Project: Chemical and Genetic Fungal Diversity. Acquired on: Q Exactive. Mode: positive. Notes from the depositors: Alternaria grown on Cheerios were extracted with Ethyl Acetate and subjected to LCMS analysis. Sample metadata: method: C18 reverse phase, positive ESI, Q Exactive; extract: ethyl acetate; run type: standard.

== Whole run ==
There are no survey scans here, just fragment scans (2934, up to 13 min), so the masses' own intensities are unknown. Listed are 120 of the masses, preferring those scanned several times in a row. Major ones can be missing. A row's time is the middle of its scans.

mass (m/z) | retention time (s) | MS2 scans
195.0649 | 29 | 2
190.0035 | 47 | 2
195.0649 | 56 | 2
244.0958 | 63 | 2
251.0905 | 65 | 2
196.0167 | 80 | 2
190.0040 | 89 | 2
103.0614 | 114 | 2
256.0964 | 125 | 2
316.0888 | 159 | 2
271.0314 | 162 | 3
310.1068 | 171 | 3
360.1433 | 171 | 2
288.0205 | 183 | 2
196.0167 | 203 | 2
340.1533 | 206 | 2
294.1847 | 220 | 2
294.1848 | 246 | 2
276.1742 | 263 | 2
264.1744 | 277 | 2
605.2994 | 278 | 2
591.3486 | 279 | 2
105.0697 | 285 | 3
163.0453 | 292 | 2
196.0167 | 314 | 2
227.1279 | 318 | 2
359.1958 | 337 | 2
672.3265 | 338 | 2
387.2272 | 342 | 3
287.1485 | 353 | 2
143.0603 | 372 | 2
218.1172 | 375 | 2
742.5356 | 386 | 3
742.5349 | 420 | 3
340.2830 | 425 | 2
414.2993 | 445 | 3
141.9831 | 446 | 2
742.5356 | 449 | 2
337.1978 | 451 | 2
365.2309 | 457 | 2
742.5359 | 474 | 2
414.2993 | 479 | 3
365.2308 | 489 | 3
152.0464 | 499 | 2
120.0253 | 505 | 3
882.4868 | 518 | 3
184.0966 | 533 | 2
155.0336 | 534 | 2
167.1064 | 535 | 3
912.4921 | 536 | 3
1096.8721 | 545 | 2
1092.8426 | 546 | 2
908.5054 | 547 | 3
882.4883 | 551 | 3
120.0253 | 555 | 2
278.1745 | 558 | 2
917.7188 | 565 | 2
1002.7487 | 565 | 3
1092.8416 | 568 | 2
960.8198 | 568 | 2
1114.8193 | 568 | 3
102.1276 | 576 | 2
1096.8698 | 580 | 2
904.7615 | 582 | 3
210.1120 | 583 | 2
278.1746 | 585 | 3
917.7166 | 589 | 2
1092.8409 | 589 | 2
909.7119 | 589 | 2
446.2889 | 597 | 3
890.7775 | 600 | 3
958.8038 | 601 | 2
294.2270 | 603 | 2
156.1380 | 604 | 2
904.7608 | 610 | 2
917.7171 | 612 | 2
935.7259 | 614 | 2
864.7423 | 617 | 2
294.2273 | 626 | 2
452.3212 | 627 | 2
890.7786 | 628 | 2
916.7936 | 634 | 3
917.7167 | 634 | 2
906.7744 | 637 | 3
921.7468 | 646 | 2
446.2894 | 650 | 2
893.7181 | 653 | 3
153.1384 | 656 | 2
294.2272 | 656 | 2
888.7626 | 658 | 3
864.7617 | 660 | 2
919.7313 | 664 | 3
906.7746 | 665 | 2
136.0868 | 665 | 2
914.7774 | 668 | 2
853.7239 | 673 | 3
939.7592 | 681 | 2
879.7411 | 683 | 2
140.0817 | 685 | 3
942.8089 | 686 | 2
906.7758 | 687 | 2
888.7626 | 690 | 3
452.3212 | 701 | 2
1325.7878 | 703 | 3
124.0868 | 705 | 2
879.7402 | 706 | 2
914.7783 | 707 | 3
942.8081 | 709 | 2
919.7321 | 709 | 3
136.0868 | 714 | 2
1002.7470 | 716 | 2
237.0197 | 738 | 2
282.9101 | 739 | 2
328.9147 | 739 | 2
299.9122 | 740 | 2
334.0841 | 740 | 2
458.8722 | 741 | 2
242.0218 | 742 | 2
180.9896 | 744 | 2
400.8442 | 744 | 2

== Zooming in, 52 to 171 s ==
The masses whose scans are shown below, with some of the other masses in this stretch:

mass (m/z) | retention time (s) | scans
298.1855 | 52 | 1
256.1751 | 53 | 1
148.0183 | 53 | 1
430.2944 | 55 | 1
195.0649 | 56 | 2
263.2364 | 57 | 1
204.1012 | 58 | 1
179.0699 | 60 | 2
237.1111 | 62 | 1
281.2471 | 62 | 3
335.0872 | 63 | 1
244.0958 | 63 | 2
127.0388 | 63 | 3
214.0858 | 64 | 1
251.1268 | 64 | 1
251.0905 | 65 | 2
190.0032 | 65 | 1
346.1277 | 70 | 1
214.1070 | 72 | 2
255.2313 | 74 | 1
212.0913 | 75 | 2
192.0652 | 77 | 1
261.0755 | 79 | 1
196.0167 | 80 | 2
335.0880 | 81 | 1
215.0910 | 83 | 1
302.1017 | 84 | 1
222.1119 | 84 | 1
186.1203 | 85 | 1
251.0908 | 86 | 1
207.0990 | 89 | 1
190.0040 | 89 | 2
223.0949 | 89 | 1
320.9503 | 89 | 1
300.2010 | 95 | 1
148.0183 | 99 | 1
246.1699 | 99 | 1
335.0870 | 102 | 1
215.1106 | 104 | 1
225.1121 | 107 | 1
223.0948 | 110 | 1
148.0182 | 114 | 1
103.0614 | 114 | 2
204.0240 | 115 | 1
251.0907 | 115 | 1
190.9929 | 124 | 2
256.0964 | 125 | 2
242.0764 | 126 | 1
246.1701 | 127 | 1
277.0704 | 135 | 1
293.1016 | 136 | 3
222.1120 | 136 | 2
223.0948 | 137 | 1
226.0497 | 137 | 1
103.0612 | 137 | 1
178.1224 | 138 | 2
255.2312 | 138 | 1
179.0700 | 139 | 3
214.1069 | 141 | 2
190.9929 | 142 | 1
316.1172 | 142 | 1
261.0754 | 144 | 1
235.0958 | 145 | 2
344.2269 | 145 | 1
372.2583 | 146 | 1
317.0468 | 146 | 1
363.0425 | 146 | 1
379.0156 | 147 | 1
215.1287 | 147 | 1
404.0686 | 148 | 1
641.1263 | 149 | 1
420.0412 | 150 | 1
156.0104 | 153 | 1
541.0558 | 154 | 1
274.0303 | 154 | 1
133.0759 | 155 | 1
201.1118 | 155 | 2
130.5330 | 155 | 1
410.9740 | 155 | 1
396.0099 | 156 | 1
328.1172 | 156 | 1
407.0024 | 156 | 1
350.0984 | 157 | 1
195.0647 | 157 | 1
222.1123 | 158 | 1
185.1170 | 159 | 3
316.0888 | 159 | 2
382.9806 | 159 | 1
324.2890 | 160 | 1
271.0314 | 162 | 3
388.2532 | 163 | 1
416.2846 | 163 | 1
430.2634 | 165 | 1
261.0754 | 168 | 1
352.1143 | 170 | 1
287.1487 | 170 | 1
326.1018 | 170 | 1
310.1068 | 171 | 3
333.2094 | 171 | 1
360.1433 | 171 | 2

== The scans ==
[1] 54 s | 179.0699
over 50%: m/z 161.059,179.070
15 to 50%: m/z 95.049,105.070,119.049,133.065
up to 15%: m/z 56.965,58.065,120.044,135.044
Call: The ion is C10H11O3+. Estimated probability 1.00.
Fragment ions: 95.049 C6H7O+; 105.070 C8H9+; 119.049 C8H7O+; 133.065 C9H9O+; 135.044 C8H7O2+; 161.059 C10H9O2+; 179.070 C10H11O3+ (precursor)

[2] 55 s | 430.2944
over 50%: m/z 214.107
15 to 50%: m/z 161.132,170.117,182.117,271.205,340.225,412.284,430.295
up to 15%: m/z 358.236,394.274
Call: Level 3: C26H39NO4 | [M+H]+ | Oc1c(C(=O)C2C3C(C)CC(C)CC3C=CC2C2(C)OC2C)c(O)c(C(C)CC)n1C or isomer.
Fragment ions: 161.132 C12H17+; 170.117 C9H16NO2+; 182.117 C10H16NO2+; 214.107 C10H16NO4+; 340.225 C22H30NO2+; 358.236 C22H32NO3+; 394.274 C26H36NO2+; 412.284 C26H38NO3+; 430.295 C26H40NO4+ (precursor)

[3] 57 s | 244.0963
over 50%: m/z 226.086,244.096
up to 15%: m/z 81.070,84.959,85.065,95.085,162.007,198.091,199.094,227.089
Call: C14H14NO3+; most likely C14H13NO3 as [M+H]+. No structure assigned. Estimated probability 0.92.
Candidates for C14H13NO3 [M+H]+, with the chance of each: Pyrenoline B, Cc1cc2cc3c(c(O)c2cn1)C(=O)CCC3O: 0.10; O=C1C=C2C=CC(O)CC23c2ccoc2CCN13: 0.05; none of these: 0.85
Fragment ions: 198.091 C13H12NO+; 226.086 C14H12NO2+; 244.096 C14H14NO3+ (precursor)

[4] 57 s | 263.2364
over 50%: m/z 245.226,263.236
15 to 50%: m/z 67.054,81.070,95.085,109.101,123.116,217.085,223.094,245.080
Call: The ion is C18H31O+. Estimated probability 1.00.
Fragment ions: 67.054 C5H7+; 81.070 C6H9+; 95.085 C7H11+; 109.101 C8H13+; 123.116 C9H15+; 245.226 C18H29+; 263.236 C18H31O+ (precursor)

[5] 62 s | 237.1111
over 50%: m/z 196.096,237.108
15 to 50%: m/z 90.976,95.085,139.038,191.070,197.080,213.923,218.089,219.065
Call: Best ion formula, uncertain: C13H17O4+. Estimated probability 0.63.
Fragment ions: 95.085 C7H11+; 139.038 C7H7O3+; 191.070 C11H11O3+; 197.080 C10H13O4+

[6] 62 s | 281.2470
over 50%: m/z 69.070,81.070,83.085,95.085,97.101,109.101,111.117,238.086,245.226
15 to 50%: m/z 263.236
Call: The ion is C18H33O2+. Estimated probability 1.00.
Fragment ions: 69.070 C5H9+; 81.070 C6H9+; 83.085 C6H11+; 95.085 C7H11+; 97.101 C7H13+; 109.101 C8H13+; 111.117 C8H15+; 245.226 C18H29+; 263.236 C18H31O+

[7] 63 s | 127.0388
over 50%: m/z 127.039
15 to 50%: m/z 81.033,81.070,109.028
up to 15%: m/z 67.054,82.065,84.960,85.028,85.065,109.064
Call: The ion is C6H7O3+. Estimated probability 1.00.
Fragment ions: 81.033 C5H5O+; 85.028 C4H5O2+; 109.028 C6H5O2+; 127.039 C6H7O3+ (precursor)

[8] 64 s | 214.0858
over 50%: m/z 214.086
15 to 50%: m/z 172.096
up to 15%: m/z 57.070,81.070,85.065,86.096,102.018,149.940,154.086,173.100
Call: Best ion formula, uncertain: C13H12NO2+. This ion alone may not settle the call.

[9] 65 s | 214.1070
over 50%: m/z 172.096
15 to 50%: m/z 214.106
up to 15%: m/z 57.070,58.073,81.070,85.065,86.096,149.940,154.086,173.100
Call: The ion is C10H16NO4+. Estimated probability 1.00.
Fragment ions: 57.070 C4H9+; 85.065 C5H9O+; 86.096 C5H12N+; 172.096 C8H14NO3+; 214.106 C10H16NO4+ (precursor)

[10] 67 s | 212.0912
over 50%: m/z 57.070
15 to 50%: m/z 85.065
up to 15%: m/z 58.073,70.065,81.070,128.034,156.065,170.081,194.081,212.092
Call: The ion is C10H14NO4+. Estimated probability 1.00.
Fragment ions: 57.070 C4H9+; 70.065 C4H8N+; 85.065 C5H9O+; 128.034 C5H6NO3+; 170.081 C8H12NO3+; 212.092 C10H14NO4+ (precursor)

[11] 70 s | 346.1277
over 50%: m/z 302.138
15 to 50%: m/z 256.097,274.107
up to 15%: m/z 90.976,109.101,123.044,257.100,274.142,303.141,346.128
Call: The ion is C18H20NO6+. Estimated probability 0.97.
Fragment ions: 109.101 C8H13+; 123.044 C7H7O2+; 256.097 C15H14NO3+; 274.107 C15H16NO4+; 274.142 C16H20NO3+; 302.138 C17H20NO4+; 346.128 C18H20NO6+ (precursor)

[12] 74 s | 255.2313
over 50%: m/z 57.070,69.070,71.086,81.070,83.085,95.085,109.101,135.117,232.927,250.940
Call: The ion is C16H31O2+. Estimated probability 1.00. Class: Fatty Acyls.
Fragment ions: 57.070 C4H9+; 69.070 C5H9+; 71.086 C5H11+; 81.070 C6H9+; 83.085 C6H11+; 95.085 C7H11+; 109.101 C8H13+; 135.117 C10H15+

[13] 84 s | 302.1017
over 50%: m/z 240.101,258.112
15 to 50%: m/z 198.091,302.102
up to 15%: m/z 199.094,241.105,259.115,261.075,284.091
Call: Best ion formula, uncertain: C16H16NO5+. This ion alone may not settle the call. Estimated probability 0.85.
Fragment ions: 198.091 C13H12NO+; 240.101 C15H14NO2+; 258.112 C15H16NO3+; 261.075 C14H13O5+; 302.102 C16H16NO5+ (precursor)

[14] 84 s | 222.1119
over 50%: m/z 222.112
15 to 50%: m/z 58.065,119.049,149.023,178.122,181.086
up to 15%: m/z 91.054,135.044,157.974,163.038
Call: The ion is C12H16NO3+. Estimated probability 1.00.
Fragment ions: 91.054 C7H7+; 119.049 C8H7O+; 135.044 C8H7O2+; 149.023 C8H5O3+; 163.038 C9H7O3+; 178.122 C11H16NO+; 181.086 C10H13O3+; 222.112 C12H16NO3+ (precursor)

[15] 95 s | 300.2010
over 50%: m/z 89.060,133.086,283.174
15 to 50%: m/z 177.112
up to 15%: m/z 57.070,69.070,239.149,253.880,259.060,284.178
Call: Best structure, with high confidence: Hexaethylene glycol, OCCOCCOCCOCCOCCOCCO (C12H26O7, [M+NH4]+). Estimated probability 0.93. Class: Organooxygen compounds.
Candidates for C12H26O7 [M+NH4]+, with the chance of each: Hexaethylene glycol, OCCOCCOCCOCCOCCOCCO: 0.93; none of these: 0.07
Fragment ions: 89.060 C4H9O2+ (piece *CCOCCO); 133.086 C6H13O3+ (piece *CCOCCOCCO); 283.174 C12H27O7+

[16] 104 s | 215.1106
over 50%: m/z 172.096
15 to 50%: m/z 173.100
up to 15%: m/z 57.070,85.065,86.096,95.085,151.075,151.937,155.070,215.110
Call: The ion is C10H16NO4+. What was isolated is the M+1 isotope of that ion. Estimated probability 0.98.

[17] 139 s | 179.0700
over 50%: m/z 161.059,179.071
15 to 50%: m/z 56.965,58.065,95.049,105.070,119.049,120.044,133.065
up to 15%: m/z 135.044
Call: C10H11O3+; most likely C10H10O3 as [M+H]+. No structure assigned. Estimated probability 0.88.
Fragment ions: 95.049 C6H7O+; 105.070 C8H9+; 119.049 C8H7O+; 133.065 C9H9O+; 135.044 C8H7O2+; 161.059 C10H9O2+; 179.071 C10H11O3+ (precursor)

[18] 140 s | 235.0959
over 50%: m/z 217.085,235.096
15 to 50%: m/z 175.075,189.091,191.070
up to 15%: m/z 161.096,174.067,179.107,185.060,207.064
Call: C13H15O4+; most likely C13H14O4 as [M+H]+. No structure assigned. Estimated probability 0.82.
Fragment ions: 161.096 C11H13O+; 175.075 C11H11O2+; 179.107 C11H15O2+; 185.060 C12H9O2+; 189.091 C12H13O2+; 191.070 C11H11O3+; 207.064 C11H11O4+; 217.085 C13H13O3+; 235.096 C13H15O4+ (precursor)

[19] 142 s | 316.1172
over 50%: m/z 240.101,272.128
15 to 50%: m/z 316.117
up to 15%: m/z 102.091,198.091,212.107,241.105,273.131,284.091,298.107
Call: Best ion formula, uncertain: C17H18NO5+. Estimated probability 0.52.
Fragment ions: 240.101 C15H14NO2+; 272.128 C16H18NO3+; 316.117 C17H18NO5+ (precursor)

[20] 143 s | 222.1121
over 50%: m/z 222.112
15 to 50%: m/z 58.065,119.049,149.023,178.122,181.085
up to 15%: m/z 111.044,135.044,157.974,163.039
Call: The ion is C12H16NO3+. Estimated probability 1.00.
Fragment ions: 111.044 C6H7O2+; 119.049 C8H7O+; 135.044 C8H7O2+; 149.023 C8H5O3+; 163.039 C9H7O3+; 178.122 C11H16NO+; 181.085 C10H13O3+; 222.112 C12H16NO3+ (precursor)

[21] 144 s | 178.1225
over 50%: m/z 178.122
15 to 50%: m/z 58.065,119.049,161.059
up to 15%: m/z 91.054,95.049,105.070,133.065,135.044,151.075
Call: The ion is C11H16NO+. Estimated probability 0.96.
Candidates for C11H16NO [M]+, with the chance of each: (2-formylphenyl)methyl-trimethylazanium, C[N+](C)(C)Cc1ccccc1C=O: 0.13; trimethyl(phenacyl)azanium, C[N+](C)(C)CC(=O)c1ccccc1: 0.04; (3-formylphenyl)methyl-trimethylazanium, C[N+](C)(C)Cc1cccc(C=O)c1: 0.03; none of these: 0.80
Fragment ions: 58.065 C3H8N+; 91.054 C7H7+; 95.049 C6H7O+; 105.070 C8H9+; 119.049 C8H7O+; 133.065 C9H9O+; 178.122 C11H16NO+ (precursor)

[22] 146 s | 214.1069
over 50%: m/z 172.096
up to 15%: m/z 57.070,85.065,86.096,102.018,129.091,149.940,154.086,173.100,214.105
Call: The ion is C10H16NO4+. Estimated probability 1.00.
Fragment ions: 57.070 C4H9+; 85.065 C5H9O+; 86.096 C5H12N+; 172.096 C8H14NO3+; 214.105 C10H16NO4+ (precursor)

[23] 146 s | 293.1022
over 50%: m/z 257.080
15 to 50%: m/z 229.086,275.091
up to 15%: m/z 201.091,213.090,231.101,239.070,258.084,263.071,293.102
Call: C15H16O6, seen as [M+H]+. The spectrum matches Altenuene, COc1cc(O)c2c(c1)C1=CC(O)C(O)CC1(C)OC2=O (MSI level 2). Compound class: Organoheterocyclic compounds / Benzopyrans.
Fragment ions: 201.091 C13H13O2+; 213.090 C14H13O2+; 229.086 C14H13O3+; 231.101 C14H15O3+; 239.070 C15H11O3+; 257.080 C15H13O4+; 275.091 C15H15O5+; 293.102 C15H17O6+ (precursor)

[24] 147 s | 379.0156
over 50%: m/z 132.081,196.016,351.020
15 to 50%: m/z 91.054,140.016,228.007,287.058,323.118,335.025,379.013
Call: Neutral losses: CO to 351.020, CO2 to 335.025. By mass alone: 132.081 C9H10N+, 91.054 C7H7+.

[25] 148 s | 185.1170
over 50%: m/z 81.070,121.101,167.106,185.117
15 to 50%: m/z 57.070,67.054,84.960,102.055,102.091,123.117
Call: C10H17O3+; most likely C10H16O3 as [M+H]+. No structure assigned. Estimated probability 0.92.
Fragment ions: 57.070 C4H9+; 67.054 C5H7+; 81.070 C6H9+; 121.101 C9H13+; 123.117 C9H15+; 167.106 C10H15O2+; 185.117 C10H17O3+ (precursor)

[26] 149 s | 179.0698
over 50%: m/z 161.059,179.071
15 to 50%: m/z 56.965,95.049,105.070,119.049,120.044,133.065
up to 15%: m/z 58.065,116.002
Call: C10H11O3+; most likely C10H10O3 as [M+H]+. No structure assigned. Estimated probability 0.88.
Fragment ions: 95.049 C6H7O+; 105.070 C8H9+; 119.049 C8H7O+; 133.065 C9H9O+; 161.059 C10H9O2+; 179.071 C10H11O3+ (precursor)

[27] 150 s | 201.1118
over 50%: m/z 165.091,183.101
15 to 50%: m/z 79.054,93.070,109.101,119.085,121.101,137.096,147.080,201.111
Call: The ion is C10H17O4+. Estimated probability 1.00.
Fragment ions: 79.054 C6H7+; 93.070 C7H9+; 109.101 C8H13+; 119.085 C9H11+; 121.101 C9H13+; 137.096 C9H13O+; 147.080 C10H11O+; 165.091 C10H13O2+; 183.101 C10H15O3+; 201.111 C10H17O4+ (precursor)

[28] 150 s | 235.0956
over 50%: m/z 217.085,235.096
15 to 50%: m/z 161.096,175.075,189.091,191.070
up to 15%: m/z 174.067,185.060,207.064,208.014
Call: C13H15O4+; most likely C13H14O4 as [M+H]+. No structure assigned. Estimated probability 0.83.
Fragment ions: 161.096 C11H13O+; 175.075 C11H11O2+; 185.060 C12H9O2+; 189.091 C12H13O2+; 191.070 C11H11O3+; 217.085 C13H13O3+; 235.096 C13H15O4+ (precursor)

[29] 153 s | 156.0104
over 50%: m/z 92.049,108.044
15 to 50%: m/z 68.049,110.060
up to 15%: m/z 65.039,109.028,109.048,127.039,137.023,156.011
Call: Best structure, with high confidence: Sulfanilic acid, Nc1ccc(S(=O)(=O)O)cc1 (C6H7NO3S, [M+H-H2O]+). Estimated probability 0.97. Class: Benzene and substituted derivatives.
Candidates for C6H7NO3S [M+H-H2O]+, with the chance of each: Sulfanilic acid, Nc1ccc(S(=O)(=O)O)cc1: 0.97; none of these: 0.03
Fragment ions: 65.039 C5H5+; 68.049 C4H6N+; 92.049 C6H6N+ (piece *c1ccc(N)cc1); 108.044 C6H6NO+; 109.028 C6H5O2+; 156.011 C6H6NO2S+ (precursor)

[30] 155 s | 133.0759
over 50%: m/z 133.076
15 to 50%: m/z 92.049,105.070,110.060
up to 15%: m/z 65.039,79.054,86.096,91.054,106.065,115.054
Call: The ion is C8H9N2+.

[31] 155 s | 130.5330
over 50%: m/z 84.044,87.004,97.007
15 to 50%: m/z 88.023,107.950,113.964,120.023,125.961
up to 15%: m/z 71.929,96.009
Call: No confident match or formula.

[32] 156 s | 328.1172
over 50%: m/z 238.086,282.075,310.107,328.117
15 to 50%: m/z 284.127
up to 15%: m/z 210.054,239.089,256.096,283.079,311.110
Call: C18H18NO5+; most likely C18H17NO5 as [M+H]+. No structure assigned. Estimated probability 0.98.
Fragment ions: 238.086 C15H12NO2+; 282.075 C16H12NO4+; 284.127 C17H18NO3+; 310.107 C18H16NO4+; 328.117 C18H18NO5+ (precursor)

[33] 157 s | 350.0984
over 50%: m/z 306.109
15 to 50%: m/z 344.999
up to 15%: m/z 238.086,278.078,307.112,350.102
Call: Elutes with scan 32, and together they fit one molecule, C18H17NO5, as [M+H]+ there and [M+Na]+ here. That would make the ion C18H17NNaO5+.
Fragment ions: 238.086 C15H12NO2+; 278.078 C15H13NNaO3+; 306.109 C17H17NNaO3+; 350.102 C18H17NNaO5+ (precursor)

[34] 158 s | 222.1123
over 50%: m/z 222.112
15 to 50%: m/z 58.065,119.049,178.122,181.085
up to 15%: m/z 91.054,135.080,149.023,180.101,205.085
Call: The ion is C12H16NO3+. Estimated probability 1.00.
Fragment ions: 91.054 C7H7+; 119.049 C8H7O+; 135.080 C9H11O+; 149.023 C8H5O3+; 178.122 C11H16NO+; 180.101 C10H14NO2+; 181.085 C10H13O3+; 205.085 C12H13O3+; 222.112 C12H16NO3+ (precursor)

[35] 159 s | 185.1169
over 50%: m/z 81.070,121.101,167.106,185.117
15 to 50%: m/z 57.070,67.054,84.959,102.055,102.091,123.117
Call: C10H17O3+; most likely C10H16O3 as [M+H]+. No structure assigned. Estimated probability 0.92.
Fragment ions: 57.070 C4H9+; 67.054 C5H7+; 81.070 C6H9+; 121.101 C9H13+; 123.117 C9H15+; 167.106 C10H15O2+; 185.117 C10H17O3+ (precursor)

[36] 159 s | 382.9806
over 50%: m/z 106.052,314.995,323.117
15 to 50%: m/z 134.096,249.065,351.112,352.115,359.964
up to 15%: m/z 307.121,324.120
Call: By mass alone: 134.096 C9H12N+.

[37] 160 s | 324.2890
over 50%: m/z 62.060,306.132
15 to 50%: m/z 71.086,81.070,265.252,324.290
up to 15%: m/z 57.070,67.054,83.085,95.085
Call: [M+H]+ of NAE 18:2, C20H37NO2 (rule-based lipid annotation).
Fragment ions: 57.070 C4H9+; 62.060 C2H8NO+; 67.054 C5H7+; 71.086 C5H11+; 81.070 C6H9+; 83.085 C6H11+; 95.085 C7H11+; 265.252 C18H33O+; 324.290 C20H38NO2+ (precursor)

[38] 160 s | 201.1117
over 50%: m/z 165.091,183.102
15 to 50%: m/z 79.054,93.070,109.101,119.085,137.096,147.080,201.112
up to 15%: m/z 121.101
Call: The ion is C10H17O4+. Estimated probability 1.00.
Fragment ions: 79.054 C6H7+; 93.070 C7H9+; 109.101 C8H13+; 119.085 C9H11+; 121.101 C9H13+; 137.096 C9H13O+; 147.080 C10H11O+; 165.091 C10H13O2+; 183.102 C10H15O3+; 201.112 C10H17O4+ (precursor)

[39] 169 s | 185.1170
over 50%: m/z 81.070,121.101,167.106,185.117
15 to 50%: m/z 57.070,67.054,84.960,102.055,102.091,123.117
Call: C10H17O3+; most likely C10H16O3 as [M+H]+. No structure assigned. Estimated probability 0.92.
Fragment ions: 57.070 C4H9+; 67.054 C5H7+; 81.070 C6H9+; 121.101 C9H13+; 123.117 C9H15+; 167.106 C10H15O2+; 185.117 C10H17O3+ (precursor)

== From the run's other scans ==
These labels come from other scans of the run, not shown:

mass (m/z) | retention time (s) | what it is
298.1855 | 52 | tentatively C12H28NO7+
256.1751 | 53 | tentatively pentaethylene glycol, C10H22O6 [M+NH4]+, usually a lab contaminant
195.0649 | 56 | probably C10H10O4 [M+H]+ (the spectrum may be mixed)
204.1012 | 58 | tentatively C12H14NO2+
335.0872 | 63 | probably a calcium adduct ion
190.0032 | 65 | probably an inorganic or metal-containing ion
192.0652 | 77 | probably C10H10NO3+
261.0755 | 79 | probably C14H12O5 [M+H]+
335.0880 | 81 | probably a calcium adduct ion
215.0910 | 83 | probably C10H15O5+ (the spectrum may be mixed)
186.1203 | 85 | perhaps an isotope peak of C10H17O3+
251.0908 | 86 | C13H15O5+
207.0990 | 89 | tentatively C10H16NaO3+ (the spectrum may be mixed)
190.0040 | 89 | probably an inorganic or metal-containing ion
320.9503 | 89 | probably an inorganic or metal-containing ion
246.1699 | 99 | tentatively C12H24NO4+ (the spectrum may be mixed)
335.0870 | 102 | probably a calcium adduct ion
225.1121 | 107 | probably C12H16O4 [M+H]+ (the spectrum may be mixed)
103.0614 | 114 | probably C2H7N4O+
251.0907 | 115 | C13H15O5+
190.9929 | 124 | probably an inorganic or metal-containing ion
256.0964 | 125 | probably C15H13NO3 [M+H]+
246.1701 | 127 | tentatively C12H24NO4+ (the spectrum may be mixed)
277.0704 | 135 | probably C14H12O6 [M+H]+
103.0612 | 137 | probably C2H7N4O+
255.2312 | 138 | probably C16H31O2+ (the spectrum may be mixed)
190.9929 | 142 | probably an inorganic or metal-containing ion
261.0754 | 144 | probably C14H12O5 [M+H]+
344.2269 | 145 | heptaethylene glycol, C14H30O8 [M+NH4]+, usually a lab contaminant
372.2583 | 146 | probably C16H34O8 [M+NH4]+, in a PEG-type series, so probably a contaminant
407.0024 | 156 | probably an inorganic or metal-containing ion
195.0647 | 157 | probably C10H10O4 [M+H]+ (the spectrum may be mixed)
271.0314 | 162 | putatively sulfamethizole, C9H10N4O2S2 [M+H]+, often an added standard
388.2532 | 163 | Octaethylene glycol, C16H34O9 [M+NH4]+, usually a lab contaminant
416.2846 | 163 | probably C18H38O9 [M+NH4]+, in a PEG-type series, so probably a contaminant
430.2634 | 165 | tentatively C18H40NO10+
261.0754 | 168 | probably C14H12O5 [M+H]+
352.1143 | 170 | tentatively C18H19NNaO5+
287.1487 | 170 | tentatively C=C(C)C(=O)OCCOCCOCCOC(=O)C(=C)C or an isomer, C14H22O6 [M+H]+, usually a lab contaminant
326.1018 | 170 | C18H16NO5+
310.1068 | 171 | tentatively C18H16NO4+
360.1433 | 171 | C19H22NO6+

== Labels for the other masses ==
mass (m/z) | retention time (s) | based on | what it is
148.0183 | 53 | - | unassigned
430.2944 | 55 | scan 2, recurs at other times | tentatively CCC(C)c1c(O)c(C(=O)C2C3C(C)CC(C)CC3C=CC2C2(C)OC2C)c(O)n1C or an isomer, C26H39NO4 [M+H]+ (perhaps background, or a peak's tail)
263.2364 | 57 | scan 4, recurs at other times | C18H31O+ (perhaps background, or a peak's tail)
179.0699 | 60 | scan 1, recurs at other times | C10H11O3+ (perhaps background, or a peak's tail)
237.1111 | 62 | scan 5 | tentatively C13H17O4+
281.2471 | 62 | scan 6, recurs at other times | C18H33O2+ (perhaps background, or a peak's tail)
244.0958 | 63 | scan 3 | probably C14H13NO3 [M+H]+
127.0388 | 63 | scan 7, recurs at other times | C6H7O3+ (perhaps background, or a peak's tail)
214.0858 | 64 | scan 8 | tentatively C13H12NO2+
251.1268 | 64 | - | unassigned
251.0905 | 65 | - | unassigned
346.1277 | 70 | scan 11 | C18H20NO6+
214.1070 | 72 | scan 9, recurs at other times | C10H16NO4+ (perhaps background, or a peak's tail)
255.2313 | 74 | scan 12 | C16H31O2+
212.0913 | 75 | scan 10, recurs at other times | C10H14NO4+ (perhaps background, or a peak's tail)
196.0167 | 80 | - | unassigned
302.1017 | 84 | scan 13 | tentatively C16H16NO5+
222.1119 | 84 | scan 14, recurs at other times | C12H16NO3+ (perhaps background, or a peak's tail)
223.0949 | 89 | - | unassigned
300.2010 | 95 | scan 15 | Hexaethylene glycol, C12H26O7 [M+NH4]+, usually a lab contaminant
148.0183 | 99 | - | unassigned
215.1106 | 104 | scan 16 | perhaps an isotope peak of C10H16NO4+
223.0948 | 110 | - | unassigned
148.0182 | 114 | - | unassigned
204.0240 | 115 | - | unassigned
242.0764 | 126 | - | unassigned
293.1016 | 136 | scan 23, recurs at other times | putatively Altenuene, C15H16O6 [M+H]+ (perhaps background, or a peak's tail)
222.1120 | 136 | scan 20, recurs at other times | C12H16NO3+ (perhaps background, or a peak's tail)
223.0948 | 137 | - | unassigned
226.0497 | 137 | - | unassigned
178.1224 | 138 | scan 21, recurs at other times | C11H16NO+ (perhaps background, or a peak's tail)
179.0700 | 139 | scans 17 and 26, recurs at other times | probably C10H10O3 [M+H]+ (perhaps background, or a peak's tail)
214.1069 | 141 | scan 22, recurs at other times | C10H16NO4+ (perhaps background, or a peak's tail)
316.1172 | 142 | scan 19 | tentatively C17H18NO5+
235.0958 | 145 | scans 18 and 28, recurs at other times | probably C13H14O4 [M+H]+ (perhaps background, or a peak's tail)
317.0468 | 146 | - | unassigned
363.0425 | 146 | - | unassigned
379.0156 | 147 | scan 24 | unassigned
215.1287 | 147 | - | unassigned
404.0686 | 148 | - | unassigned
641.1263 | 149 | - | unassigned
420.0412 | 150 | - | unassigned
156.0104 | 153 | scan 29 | Sulfanilic acid, C6H7NO3S [M+H-H2O]+, usually a lab contaminant
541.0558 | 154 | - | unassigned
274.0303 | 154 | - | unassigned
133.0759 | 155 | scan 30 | probably C8H9N2+
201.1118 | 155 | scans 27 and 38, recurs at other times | C10H17O4+ (perhaps background, or a peak's tail)
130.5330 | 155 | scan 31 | unassigned
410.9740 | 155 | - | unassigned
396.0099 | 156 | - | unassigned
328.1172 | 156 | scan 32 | probably C18H17NO5 [M+H]+
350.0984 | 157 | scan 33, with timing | probably [M+Na]+ of the molecule that gives 328.1172 (C18H17NO5)
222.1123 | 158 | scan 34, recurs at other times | C12H16NO3+ (perhaps background, or a peak's tail)
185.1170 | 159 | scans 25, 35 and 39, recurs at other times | probably C10H16O3 [M+H]+ (perhaps background, or a peak's tail)
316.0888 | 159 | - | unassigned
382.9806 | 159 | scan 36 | unassigned
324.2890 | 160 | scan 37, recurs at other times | NAE 18:2, C20H37NO2 [M+H]+ (perhaps background, or a peak's tail)
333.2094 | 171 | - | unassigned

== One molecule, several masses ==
- At 156 s, 2 masses probably come from one molecule, C18H17NO5: 328.1172 [M+H]+ and 350.0984 [M+Na]+.